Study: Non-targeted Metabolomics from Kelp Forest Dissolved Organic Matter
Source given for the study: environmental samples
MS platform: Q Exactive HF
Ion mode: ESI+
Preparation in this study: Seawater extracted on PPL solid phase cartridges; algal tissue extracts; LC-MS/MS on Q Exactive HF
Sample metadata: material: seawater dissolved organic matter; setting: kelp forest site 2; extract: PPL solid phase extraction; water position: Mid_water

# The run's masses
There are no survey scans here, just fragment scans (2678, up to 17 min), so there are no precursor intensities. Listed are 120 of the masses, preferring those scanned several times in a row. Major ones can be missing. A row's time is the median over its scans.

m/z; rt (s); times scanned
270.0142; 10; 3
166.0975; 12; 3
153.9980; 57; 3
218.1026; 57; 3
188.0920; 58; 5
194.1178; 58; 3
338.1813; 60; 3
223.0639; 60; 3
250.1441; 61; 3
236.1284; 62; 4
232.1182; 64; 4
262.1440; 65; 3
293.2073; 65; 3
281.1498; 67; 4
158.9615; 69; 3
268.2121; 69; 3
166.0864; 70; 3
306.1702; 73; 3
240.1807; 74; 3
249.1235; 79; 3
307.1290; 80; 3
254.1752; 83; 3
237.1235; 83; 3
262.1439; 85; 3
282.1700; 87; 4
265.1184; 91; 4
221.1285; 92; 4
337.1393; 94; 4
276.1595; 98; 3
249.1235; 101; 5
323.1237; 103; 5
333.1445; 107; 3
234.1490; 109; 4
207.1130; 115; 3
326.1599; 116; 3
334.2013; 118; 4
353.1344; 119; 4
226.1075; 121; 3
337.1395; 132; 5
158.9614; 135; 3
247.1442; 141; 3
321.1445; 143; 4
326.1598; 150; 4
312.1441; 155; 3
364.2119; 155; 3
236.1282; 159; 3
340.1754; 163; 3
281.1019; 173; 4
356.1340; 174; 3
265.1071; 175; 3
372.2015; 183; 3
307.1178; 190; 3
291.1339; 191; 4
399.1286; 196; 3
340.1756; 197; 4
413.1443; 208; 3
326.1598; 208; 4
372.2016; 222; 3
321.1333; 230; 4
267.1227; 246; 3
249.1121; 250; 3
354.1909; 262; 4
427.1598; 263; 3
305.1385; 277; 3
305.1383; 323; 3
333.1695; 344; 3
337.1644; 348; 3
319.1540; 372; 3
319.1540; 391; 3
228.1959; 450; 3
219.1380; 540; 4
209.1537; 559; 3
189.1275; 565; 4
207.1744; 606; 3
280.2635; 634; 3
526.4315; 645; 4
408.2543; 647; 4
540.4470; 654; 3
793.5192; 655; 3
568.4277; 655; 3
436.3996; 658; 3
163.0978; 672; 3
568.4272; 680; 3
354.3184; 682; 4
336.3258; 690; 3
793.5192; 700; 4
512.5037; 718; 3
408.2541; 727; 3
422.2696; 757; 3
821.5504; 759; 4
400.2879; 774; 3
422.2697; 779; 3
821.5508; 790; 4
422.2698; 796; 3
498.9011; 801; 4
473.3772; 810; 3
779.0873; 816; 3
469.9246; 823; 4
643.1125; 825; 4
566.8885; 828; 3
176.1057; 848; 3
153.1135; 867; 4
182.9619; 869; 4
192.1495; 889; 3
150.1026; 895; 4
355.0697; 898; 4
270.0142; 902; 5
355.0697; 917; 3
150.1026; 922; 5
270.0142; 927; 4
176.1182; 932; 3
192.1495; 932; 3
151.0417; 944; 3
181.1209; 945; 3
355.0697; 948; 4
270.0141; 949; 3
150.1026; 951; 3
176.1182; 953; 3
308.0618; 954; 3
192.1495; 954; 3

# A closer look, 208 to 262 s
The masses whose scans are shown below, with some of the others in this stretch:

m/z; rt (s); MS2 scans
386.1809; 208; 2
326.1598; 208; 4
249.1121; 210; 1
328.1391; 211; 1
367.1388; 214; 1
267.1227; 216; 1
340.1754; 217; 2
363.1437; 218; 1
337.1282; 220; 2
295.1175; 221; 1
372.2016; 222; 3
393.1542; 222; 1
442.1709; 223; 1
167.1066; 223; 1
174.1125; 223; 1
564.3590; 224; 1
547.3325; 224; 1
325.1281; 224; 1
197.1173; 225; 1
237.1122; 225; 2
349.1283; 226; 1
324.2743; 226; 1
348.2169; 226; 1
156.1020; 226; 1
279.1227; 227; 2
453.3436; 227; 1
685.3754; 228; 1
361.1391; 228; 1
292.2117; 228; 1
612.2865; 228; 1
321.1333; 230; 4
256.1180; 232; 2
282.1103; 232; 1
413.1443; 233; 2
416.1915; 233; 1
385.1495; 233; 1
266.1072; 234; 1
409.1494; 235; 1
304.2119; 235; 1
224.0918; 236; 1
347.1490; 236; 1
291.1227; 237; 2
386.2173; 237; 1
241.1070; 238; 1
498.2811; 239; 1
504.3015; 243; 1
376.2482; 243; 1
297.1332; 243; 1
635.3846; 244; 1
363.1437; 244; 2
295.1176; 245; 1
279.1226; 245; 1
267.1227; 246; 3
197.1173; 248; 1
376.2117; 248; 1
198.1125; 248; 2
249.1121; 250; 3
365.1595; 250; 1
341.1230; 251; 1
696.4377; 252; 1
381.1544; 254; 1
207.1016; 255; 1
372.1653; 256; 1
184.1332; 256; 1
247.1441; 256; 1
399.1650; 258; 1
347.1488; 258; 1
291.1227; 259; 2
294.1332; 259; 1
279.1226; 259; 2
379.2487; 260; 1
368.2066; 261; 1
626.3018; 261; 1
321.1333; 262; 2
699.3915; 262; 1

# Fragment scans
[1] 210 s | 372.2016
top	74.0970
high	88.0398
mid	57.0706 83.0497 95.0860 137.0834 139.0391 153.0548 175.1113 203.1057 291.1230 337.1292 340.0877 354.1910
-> Ion formula probably C18H30NO7+.
Annotated peaks:
  57.0706 C4H9+
  74.0970 C4H12N+
  83.0497 C5H7O+
  88.0398 C3H6NO2+
  95.0860 C7H11+
  139.0391 C7H7O3+
  153.0548 C8H9O3+
  175.1113 C12H15O+ loss of C6H15NO6
  291.1230 C16H19O5+
  354.1910 C18H28NO6+ loss of H2O

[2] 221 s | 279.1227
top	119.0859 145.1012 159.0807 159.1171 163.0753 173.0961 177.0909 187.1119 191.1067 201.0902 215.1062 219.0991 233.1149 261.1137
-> Composition C15H19O5+; not identified further.
Annotated peaks:
  119.0859 C9H11+ loss of C6H8O5
  145.1012 C11H13+ loss of C4H6O5
  159.0807 C11H11O+ loss of C4H8O4
  159.1171 C12H15+ loss of C3H4O5
  163.0753 C10H11O2+ loss of C5H8O3
  173.0961 C12H13O+ loss of C3H6O4
  177.0909 C11H13O2+ loss of C4H6O3
  187.1119 C13H15O+ loss of C2H4O4
  191.1067 C12H15O2+ loss of C3H4O3
  215.1062 C14H15O2+ loss of CH2O2 + H2O
  261.1137 C15H17O4+ loss of H2O

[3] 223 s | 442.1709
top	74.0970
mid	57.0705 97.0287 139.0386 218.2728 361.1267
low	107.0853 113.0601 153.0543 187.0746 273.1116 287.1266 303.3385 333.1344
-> By mass alone: 97.0287 C5H5O2+, 74.0970 C4H12N+.

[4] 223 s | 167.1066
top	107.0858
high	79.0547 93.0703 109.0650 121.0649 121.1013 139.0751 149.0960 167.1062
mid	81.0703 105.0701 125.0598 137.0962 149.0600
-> Composition C10H15O2+; not identified further.
Annotated peaks:
  79.0547 C6H7+ loss of C4H8O2
  81.0703 C6H9+ loss of C4H6O2
  93.0703 C7H9+ loss of C3H6O2
  105.0701 C8H9+ loss of C2H6O2
  107.0858 C8H11+ loss of C2H4O2
  109.0650 C7H9O+ loss of C3H6O
  121.0649 C8H9O+ loss of C2H6O
  121.1013 C9H13+ loss of CH2O2
  125.0598 C7H9O2+ loss of C3H6
  137.0962 C9H13O+ loss of CH2O
  139.0751 C8H11O2+ loss of C2H4
  149.0960 C10H13O+ loss of H2O
  167.1062 C10H15O2+ (precursor)

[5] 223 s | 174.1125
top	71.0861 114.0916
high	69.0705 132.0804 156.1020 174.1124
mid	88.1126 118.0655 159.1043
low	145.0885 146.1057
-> C8H16NO3+; most likely C8H15NO3 as [M+H]+. No structure assigned.
Annotated peaks:
  69.0705 C5H9+ loss of C3H7NO3
  71.0861 C5H11+ loss of C3H5NO3
  88.1126 C5H14N+ loss of C3H2O3
  114.0916 C6H12NO+ loss of C2H4O2
  156.1020 C8H14NO2+ loss of H2O
  174.1124 C8H16NO3+ (precursor)
Ranked candidates for C8H15NO3 [M+H]+:
  0.08 3-(3-methylbutylamino)-3-oxopropanoic acid, CC(C)CCNC(=O)CC(=O)O
  0.07 3-(2-methylbutylamino)-3-oxopropanoic acid, CCC(C)CNC(=O)CC(=O)O
  0.85 something else

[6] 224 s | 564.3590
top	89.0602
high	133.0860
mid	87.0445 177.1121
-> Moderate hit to dodecaethylene glycol, C(O)COCCOCCOCCOCCOCCOCCOCCOCCOCCOCCOCCO; C24H50O13 as [M+NH4]+. The formula is firmer than the structure. Compound class: Organic oxygen compounds / Organooxygen compounds.
Annotated peaks:
  87.0445 C4H7O2+
  89.0602 C4H9O2+
  133.0860 C6H13O3+
  177.1121 C8H17O4+

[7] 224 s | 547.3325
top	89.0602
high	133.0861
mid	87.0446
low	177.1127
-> Comes out with scan 6, and the two masses fit one molecule, C24H50O13, as [M+NH4]+ there and [M+H]+ here. [M+H]+ of C24H50O13, probably dodecaethylene glycol, OCCOCCOCCOCCOCCOCCOCCOCCOCCOCCOCCOCCO. Class: Organooxygen compounds.
Annotated peaks:
  87.0446 C4H7O2+
  89.0602 C4H9O2+ from *CCOCCO
  133.0861 C6H13O3+ from *CCOCCOCCO
Ranked candidates for C24H50O13 [M+H]+:
  0.84 dodecaethylene glycol, OCCOCCOCCOCCOCCOCCOCCOCCOCCOCCOCCOCCO
  0.16 something else

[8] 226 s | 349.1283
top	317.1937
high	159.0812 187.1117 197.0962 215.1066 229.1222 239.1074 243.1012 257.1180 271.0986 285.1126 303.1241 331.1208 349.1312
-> C18H21O7+; most likely C18H20O7 as [M+H]+. No structure assigned.
Annotated peaks:
  159.0812 C11H11O+ loss of C7H10O6
  187.1117 C13H15O+ loss of C5H6O6
  197.0962 C14H13O+ loss of C4H8O6
  215.1066 C14H15O2+ loss of C4H6O5
  229.1222 C15H17O2+ loss of C3H4O5
  239.1074 C16H15O2+ loss of C2H6O5
  257.1180 C16H17O3+ loss of C2H4O4
  285.1126 C17H17O4+ loss of CH2O2 + H2O
  303.1241 C17H19O5+ loss of CH2O2
  349.1312 C18H21O7+ (precursor)

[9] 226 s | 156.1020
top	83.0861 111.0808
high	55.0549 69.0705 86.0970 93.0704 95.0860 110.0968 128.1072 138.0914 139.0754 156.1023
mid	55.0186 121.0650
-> Composition C8H14NO2+; not identified further.
Annotated peaks:
  55.0186 C3H3O+ loss of C5H11NO
  55.0549 C4H7+ loss of C4H7NO2
  69.0705 C5H9+ loss of C3H5NO2
  83.0861 C6H11+ loss of C2H3NO2
  86.0970 C5H12N+ loss of C3H2O2
  93.0704 C7H9+ loss of CH5NO2
  95.0860 C7H11+ loss of CH3NO2
  110.0968 C7H12N+ loss of CH2O2
  111.0808 C7H11O+ loss of CH3NO
  121.0650 C8H9O+ loss of H2O + NH3
  128.1072 C7H14NO+ loss of CO
  138.0914 C8H12NO+ loss of H2O
  139.0754 C8H11O2+ loss of NH3
  156.1023 C8H14NO2+ (precursor)

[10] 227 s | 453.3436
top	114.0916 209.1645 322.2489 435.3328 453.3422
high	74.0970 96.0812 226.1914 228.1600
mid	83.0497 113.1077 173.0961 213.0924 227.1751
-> Composition C24H45N4O4+; not identified further. Class: Lactams.
Annotated peaks:
  74.0970 C4H12N+
  83.0497 C5H7O+
  96.0812 C6H10N+
  113.1077 C6H13N2+
  114.0916 C6H12NO+
  173.0961 C12H13O+
  209.1645 C12H21N2O+
  213.0924 C14H13O2+
  226.1914 C12H24N3O+
  227.1751 C12H23N2O2+
  228.1600 C12H22NO3+
  322.2489 C18H32N3O2+ loss of C6H13NO2
  435.3328 C24H43N4O3+ loss of H2O
  453.3422 C24H45N4O4+ (precursor)

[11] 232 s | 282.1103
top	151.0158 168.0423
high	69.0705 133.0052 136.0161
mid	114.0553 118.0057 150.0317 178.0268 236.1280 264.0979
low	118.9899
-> Likely calcium adduct ion: CaC8H22N2O6+.

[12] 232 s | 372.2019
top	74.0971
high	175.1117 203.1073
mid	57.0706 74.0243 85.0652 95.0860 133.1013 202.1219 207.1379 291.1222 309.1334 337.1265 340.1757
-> C18H30NO7+; most likely C18H29NO7 as [M+H]+. No structure assigned.
Annotated peaks:
  57.0706 C4H9+
  74.0243 C2H4NO2+
  74.0971 C4H12N+
  85.0652 C5H9O+
  95.0860 C7H11+
  133.1013 C10H13+
  175.1117 C12H15O+ loss of C6H15NO6
  203.1073 C13H15O2+
  207.1379 C13H19O2+ loss of C5H11NO5
  309.1334 C16H21O6+
  340.1757 C17H26NO6+ loss of CH4O

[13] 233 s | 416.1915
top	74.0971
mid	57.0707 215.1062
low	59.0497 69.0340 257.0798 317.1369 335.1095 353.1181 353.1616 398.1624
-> Ion formula probably C19H30NO9+.
Annotated peaks:
  57.0707 C4H9+
  74.0971 C4H12N+

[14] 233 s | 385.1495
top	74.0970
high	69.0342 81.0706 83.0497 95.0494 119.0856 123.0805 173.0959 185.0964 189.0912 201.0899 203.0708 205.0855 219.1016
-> Ion formula probably C18H25O9+.
Annotated peaks:
  69.0342 C4H5O+
  81.0706 C6H9+
  83.0497 C5H7O+
  95.0494 C6H7O+
  119.0856 C9H11+
  123.0805 C8H11O+
  173.0959 C12H13O+
  185.0964 C13H13O+
  189.0912 C12H13O2+ loss of C6H12O7
  203.0708 C12H11O3+ loss of C6H14O6
  205.0855 C12H13O3+ loss of C6H12O6
  219.1016 C13H15O3+ loss of C5H10O6

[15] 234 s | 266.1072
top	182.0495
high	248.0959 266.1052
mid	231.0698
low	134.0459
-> [M+H]+ of C11H15N5OS, probably CSc1nc(NCC=C(C)CO)c2[nH]cnc2n1. Class: Imidazopyrimidines.
Annotated peaks:
  182.0495 C6H8N5S+ from *Nc1nc(SC)nc2nc[nH]c12
  231.0698 C11H11N4S+ loss of H2O + NH3
  266.1052 C11H16N5OS+ (precursor)
Ranked candidates for C11H15N5OS [M+H]+:
  0.80 CSc1nc(NCC=C(C)CO)c2[nH]cnc2n1
  0.20 something else

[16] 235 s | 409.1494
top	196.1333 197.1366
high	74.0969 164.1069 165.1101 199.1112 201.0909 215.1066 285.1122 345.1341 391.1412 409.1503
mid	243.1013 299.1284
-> C20H25O9+; most likely C20H24O9 as [M+H]+. No structure assigned.
Annotated peaks:
  201.0909 C13H13O2+
  215.1066 C14H15O2+ loss of C6H10O7
  243.1013 C15H15O3+ loss of C5H10O6
  285.1122 C17H17O4+ loss of C3H8O5
  299.1284 C18H19O4+ loss of C2H6O5
  345.1341 C19H21O6+ loss of CH2O2 + H2O
  409.1503 C20H25O9+ (precursor)

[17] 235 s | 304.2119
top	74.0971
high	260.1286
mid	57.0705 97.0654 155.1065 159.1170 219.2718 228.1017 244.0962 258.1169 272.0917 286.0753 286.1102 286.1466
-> By mass alone: 97.0654 C6H9O+, 74.0971 C4H12N+. Candidate ion formulas, none certain: C15H30NO5+, score 0.20.

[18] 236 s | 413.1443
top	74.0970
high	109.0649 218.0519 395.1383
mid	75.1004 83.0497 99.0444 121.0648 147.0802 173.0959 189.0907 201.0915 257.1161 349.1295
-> Ion formula probably C19H25O10+.
Annotated peaks:
  83.0497 C5H7O+
  99.0444 C5H7O2+
  109.0649 C7H9O+
  121.0648 C8H9O+
  147.0802 C10H11O+
  173.0959 C12H13O+
  189.0907 C12H13O2+
  201.0915 C13H13O2+
  349.1295 C18H21O7+ loss of CH2O2 + H2O
Ranked candidates for C19H24O10 [M+H]+:
  0.13 CC=CC(OC(C)=O)C(C=CC(=O)OCC1COC(=O)C1OC(C)=O)OC(C)=O
  0.87 something else

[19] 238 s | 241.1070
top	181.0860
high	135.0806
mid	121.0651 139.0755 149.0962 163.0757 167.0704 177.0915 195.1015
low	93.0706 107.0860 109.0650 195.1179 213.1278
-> C12H17O5+; most likely C12H16O5 as [M+H]+. No structure assigned.
Annotated peaks:
  121.0651 C8H9O+ loss of C4H8O4
  135.0806 C9H11O+ loss of C3H6O4
  139.0755 C8H11O2+ loss of C4H6O3
  149.0962 C10H13O+ loss of C2H4O4
  163.0757 C10H11O2+ loss of C2H6O3
  167.0704 C9H11O3+ loss of C3H6O2
  177.0915 C11H13O2+ loss of CH2O2 + H2O
  181.0860 C10H13O3+ loss of C2H4O2
  195.1015 C11H15O3+ loss of CH2O2

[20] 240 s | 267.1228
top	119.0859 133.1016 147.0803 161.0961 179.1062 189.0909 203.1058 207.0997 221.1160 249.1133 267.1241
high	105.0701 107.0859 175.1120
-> Composition C14H19O5+; not identified further.
Annotated peaks:
  105.0701 C8H9+ loss of C6H10O5
  107.0859 C8H11+ loss of C6H8O5
  119.0859 C9H11+ loss of C5H8O5
  133.1016 C10H13+ loss of C4H6O5
  147.0803 C10H11O+ loss of C4H8O4
  161.0961 C11H13O+ loss of C3H6O4
  175.1120 C12H15O+ loss of C2H4O4
  179.1062 C11H15O2+ loss of C3H4O3
  189.0909 C12H13O2+ loss of C2H6O3
  249.1133 C14H17O4+ loss of H2O
  267.1241 C14H19O5+ (precursor)
Ranked candidates for C14H18O5 [M+H]+:
  0.10 CC1C(=O)OC2C(=O)C3(CCC(=O)O3)C(C)CCC12
  0.90 something else

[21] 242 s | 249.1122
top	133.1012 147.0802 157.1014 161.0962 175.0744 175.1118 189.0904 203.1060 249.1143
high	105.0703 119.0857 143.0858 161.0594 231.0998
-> Precursor loses C2H4O2 to 189.0904, C2H2O3 to 175.1118. By mass alone: 161.0962 C11H13O+, 157.1014 C12H13+, 143.0858 C11H11+, 133.1012 C10H13+, 119.0857 C9H11+, 105.0703 C8H9+.

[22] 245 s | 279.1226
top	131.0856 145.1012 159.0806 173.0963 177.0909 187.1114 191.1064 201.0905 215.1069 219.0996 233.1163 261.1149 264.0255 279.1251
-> Precursor loses CH2O2 + H2O to 215.1069. By mass alone: 145.1012 C11H13+, 131.0856 C10H11+.

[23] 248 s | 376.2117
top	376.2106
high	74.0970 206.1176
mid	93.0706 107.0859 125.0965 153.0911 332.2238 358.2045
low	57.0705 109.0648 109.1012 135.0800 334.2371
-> Composition C21H30NO5+; not identified further.
Annotated peaks:
  57.0705 C4H9+
  74.0970 C4H12N+
  93.0706 C7H9+
  107.0859 C8H11+
  109.0648 C7H9O+
  109.1012 C8H13+
  125.0965 C8H13O+
  135.0800 C9H11O+
  153.0911 C9H13O2+
  206.1176 C12H16NO2+ loss of C9H14O3
  332.2238 C20H30NO3+ loss of CO2
  376.2106 C21H30NO5+ (precursor)

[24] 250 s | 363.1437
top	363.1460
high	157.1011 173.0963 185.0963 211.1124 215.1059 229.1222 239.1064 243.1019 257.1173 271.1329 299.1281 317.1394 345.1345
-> C19H23O7+; most likely C19H22O7 as [M+H]+. No structure assigned.
Annotated peaks:
  157.1011 C12H13+
  173.0963 C12H13O+ loss of C7H10O6
  185.0963 C13H13O+ loss of C6H10O6
  211.1124 C15H15O+ loss of C4H8O6
  229.1222 C15H17O2+ loss of C4H6O5
  239.1064 C16H15O2+ loss of C3H8O5
  243.1019 C15H15O3+ loss of C4H8O4
  257.1173 C16H17O3+ loss of C3H6O4
  271.1329 C17H19O3+ loss of C2H4O4
  299.1281 C18H19O4+ loss of CH2O2 + H2O
  317.1394 C18H21O5+ loss of CH2O2
  345.1345 C19H21O6+ loss of H2O
  363.1460 C19H23O7+ (precursor)
Ranked candidates for C19H22O7 [M+H]+:
  0.12 Nagilactone C, CC(C)c1oc(=O)cc2c1C(O)C1OC(=O)C3(C)C(O)C4OC4C2(C)C13
  0.88 something else

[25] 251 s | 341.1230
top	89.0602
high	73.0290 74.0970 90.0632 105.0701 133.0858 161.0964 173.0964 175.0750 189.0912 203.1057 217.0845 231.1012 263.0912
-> C16H21O8+; most likely C16H20O8 as [M+H]+. No structure assigned.
Annotated peaks:
  73.0290 C3H5O2+
  89.0602 C4H9O2+
  105.0701 C8H9+
  133.0858 C6H13O3+
  161.0964 C11H13O+ loss of C5H8O7
  173.0964 C12H13O+ loss of C4H8O7
  175.0750 C11H11O2+ loss of C5H10O6
  189.0912 C12H13O2+ loss of C4H8O6
  231.1012 C14H15O3+ loss of C2H6O5
  263.0912 C14H15O5+ loss of C2H6O3

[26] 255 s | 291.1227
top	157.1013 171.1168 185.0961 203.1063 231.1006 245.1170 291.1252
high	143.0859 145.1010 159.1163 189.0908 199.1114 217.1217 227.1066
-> Precursor loses CH2O2 to 245.1170, CH2O2 + H2O to 227.1066, C2H2O3 to 217.1217. By mass alone: 171.1168 C13H15+, 157.1013 C12H13+, 145.1010 C11H13+, 143.0859 C11H11+.

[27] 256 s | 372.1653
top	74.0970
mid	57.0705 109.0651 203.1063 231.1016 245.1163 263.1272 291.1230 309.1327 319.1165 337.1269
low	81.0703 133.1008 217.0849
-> Composition C17H26NO8+; not identified further.
Annotated peaks:
  57.0705 C4H9+
  109.0651 C7H9O+
  203.1063 C13H15O2+ loss of C4H11NO6
  231.1016 C14H15O3+
  291.1230 C16H19O5+

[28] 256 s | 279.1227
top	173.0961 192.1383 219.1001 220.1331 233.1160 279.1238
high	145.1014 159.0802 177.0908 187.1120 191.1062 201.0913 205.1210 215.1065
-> C15H19O5+; most likely C15H18O5 as [M+H]+. No structure assigned.
Annotated peaks:
  145.1014 C11H13+ loss of C4H6O5
  159.0802 C11H11O+ loss of C4H8O4
  173.0961 C12H13O+ loss of C3H6O4
  177.0908 C11H13O2+ loss of C4H6O3
  187.1120 C13H15O+ loss of C2H4O4
  191.1062 C12H15O2+ loss of C3H4O3
  201.0913 C13H13O2+ loss of C2H6O3
  215.1065 C14H15O2+ loss of CH2O2 + H2O
  279.1238 C15H19O5+ (precursor)

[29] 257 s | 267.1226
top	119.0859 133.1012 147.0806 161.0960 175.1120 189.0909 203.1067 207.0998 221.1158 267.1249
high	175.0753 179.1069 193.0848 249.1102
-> C14H19O5+; most likely C14H18O5 as [M+H]+. No structure assigned.
Annotated peaks:
  119.0859 C9H11+ loss of C5H8O5
  133.1012 C10H13+ loss of C4H6O5
  147.0806 C10H11O+ loss of C4H8O4
  161.0960 C11H13O+ loss of C3H6O4
  175.0753 C11H11O2+ loss of C3H8O3
  175.1120 C12H15O+ loss of C2H4O4
  179.1069 C11H15O2+ loss of C3H4O3
  189.0909 C12H13O2+ loss of C2H6O3
  203.1067 C13H15O2+ loss of CH2O2 + H2O
  267.1249 C14H19O5+ (precursor)
Ranked candidates for C14H18O5 [M+H]+:
  0.18 CC1C(=O)OC2C(=O)C3(CCC(=O)O3)C(C)CCC12
  0.82 something else

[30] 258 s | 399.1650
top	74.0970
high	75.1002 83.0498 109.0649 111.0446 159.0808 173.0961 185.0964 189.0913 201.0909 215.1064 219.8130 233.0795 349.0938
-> Ion formula probably C19H27O9+.
Annotated peaks:
  83.0498 C5H7O+
  109.0649 C7H9O+
  111.0446 C6H7O2+
  159.0808 C11H11O+
  173.0961 C12H13O+
  185.0964 C13H13O+
  189.0913 C12H13O2+
  201.0909 C13H13O2+ loss of C6H14O7
  215.1064 C14H15O2+ loss of C5H12O7

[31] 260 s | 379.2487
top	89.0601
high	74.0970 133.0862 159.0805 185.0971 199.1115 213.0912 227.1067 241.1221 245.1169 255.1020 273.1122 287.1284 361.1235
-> By mass alone: 159.0805 C11H11O+, 133.0862 C6H13O3+, 89.0601 C4H9O2+, 74.0970 C4H12N+. Possible markers: 133.0862 (polyethylene glycol unit), 89.0601 (polyethylene glycol unit).

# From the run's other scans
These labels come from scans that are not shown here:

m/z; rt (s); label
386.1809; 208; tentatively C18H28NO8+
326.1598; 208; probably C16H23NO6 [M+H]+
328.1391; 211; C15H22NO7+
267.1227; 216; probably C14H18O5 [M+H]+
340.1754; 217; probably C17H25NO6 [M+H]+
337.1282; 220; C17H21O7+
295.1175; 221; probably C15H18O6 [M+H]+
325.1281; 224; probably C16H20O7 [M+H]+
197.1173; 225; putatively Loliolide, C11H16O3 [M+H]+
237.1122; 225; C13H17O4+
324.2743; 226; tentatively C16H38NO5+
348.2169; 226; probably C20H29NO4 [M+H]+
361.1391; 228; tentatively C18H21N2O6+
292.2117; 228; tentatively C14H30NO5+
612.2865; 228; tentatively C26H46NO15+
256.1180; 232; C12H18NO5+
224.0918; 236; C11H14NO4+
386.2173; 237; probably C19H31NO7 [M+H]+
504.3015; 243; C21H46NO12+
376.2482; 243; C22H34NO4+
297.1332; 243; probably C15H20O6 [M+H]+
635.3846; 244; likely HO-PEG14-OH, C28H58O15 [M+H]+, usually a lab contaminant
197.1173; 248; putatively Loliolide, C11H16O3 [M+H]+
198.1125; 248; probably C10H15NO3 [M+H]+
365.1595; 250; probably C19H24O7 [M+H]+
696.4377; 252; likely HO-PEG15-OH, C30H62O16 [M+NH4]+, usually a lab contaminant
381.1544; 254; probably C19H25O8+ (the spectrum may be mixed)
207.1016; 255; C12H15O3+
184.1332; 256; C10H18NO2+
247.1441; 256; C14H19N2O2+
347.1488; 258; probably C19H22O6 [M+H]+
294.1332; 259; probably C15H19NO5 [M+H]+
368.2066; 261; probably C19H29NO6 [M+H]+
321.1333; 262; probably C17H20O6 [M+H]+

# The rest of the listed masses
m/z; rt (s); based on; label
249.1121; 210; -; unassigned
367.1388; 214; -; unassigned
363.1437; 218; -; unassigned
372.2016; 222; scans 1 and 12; probably C18H29NO7 [M+H]+
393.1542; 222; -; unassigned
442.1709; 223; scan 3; unassigned
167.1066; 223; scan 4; C10H15O2+
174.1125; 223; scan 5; probably C8H15NO3 [M+H]+
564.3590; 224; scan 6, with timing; probably [M+NH4]+ of the molecule that gives 547.3325 (likely dodecaethylene glycol), usually a lab contaminant
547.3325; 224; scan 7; likely dodecaethylene glycol, C24H50O13 [M+H]+, usually a lab contaminant
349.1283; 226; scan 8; probably C18H20O7 [M+H]+
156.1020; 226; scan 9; C8H14NO2+
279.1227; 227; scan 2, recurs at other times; C15H19O5+ (perhaps background, or a peak's tail)
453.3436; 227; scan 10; C24H45N4O4+
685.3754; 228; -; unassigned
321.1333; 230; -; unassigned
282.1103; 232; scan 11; probably a calcium adduct ion
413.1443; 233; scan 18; tentatively C19H25O10+
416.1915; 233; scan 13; tentatively C19H30NO9+
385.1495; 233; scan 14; tentatively C18H25O9+
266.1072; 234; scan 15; likely CSc1nc(NCC=C(C)CO)c2[nH]cnc2n1, C11H15N5OS [M+H]+
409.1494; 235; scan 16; probably C20H24O9 [M+H]+
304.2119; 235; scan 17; unassigned
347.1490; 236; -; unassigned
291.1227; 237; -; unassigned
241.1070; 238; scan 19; probably C12H16O5 [M+H]+
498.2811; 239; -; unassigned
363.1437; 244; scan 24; probably C19H22O7 [M+H]+
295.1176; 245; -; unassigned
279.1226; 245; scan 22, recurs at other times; unassigned (perhaps background, or a peak's tail)
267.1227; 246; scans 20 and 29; probably C14H18O5 [M+H]+
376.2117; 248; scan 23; C21H30NO5+
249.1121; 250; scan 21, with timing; probably [M+H-H2O]+ of the molecule that gives 267.1227 (C14H18O5)
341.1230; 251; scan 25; probably C16H20O8 [M+H]+
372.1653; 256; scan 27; C17H26NO8+
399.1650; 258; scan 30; tentatively C19H27O9+
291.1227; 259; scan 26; unassigned
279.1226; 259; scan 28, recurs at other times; probably C15H18O5 [M+H]+ (perhaps background, or a peak's tail)
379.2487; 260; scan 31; unassigned
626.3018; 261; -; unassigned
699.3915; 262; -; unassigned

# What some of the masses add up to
- At 224 s, 2 masses probably come from one molecule, likely dodecaethylene glycol (C24H50O13), usually a lab contaminant: 547.3325 [M+H]+ and 564.3590 [M+NH4]+.
- At 246 s, 2 masses probably come from one molecule, C14H18O5: 267.1227 [M+H]+ and 249.1121 [M+H-H2O]+.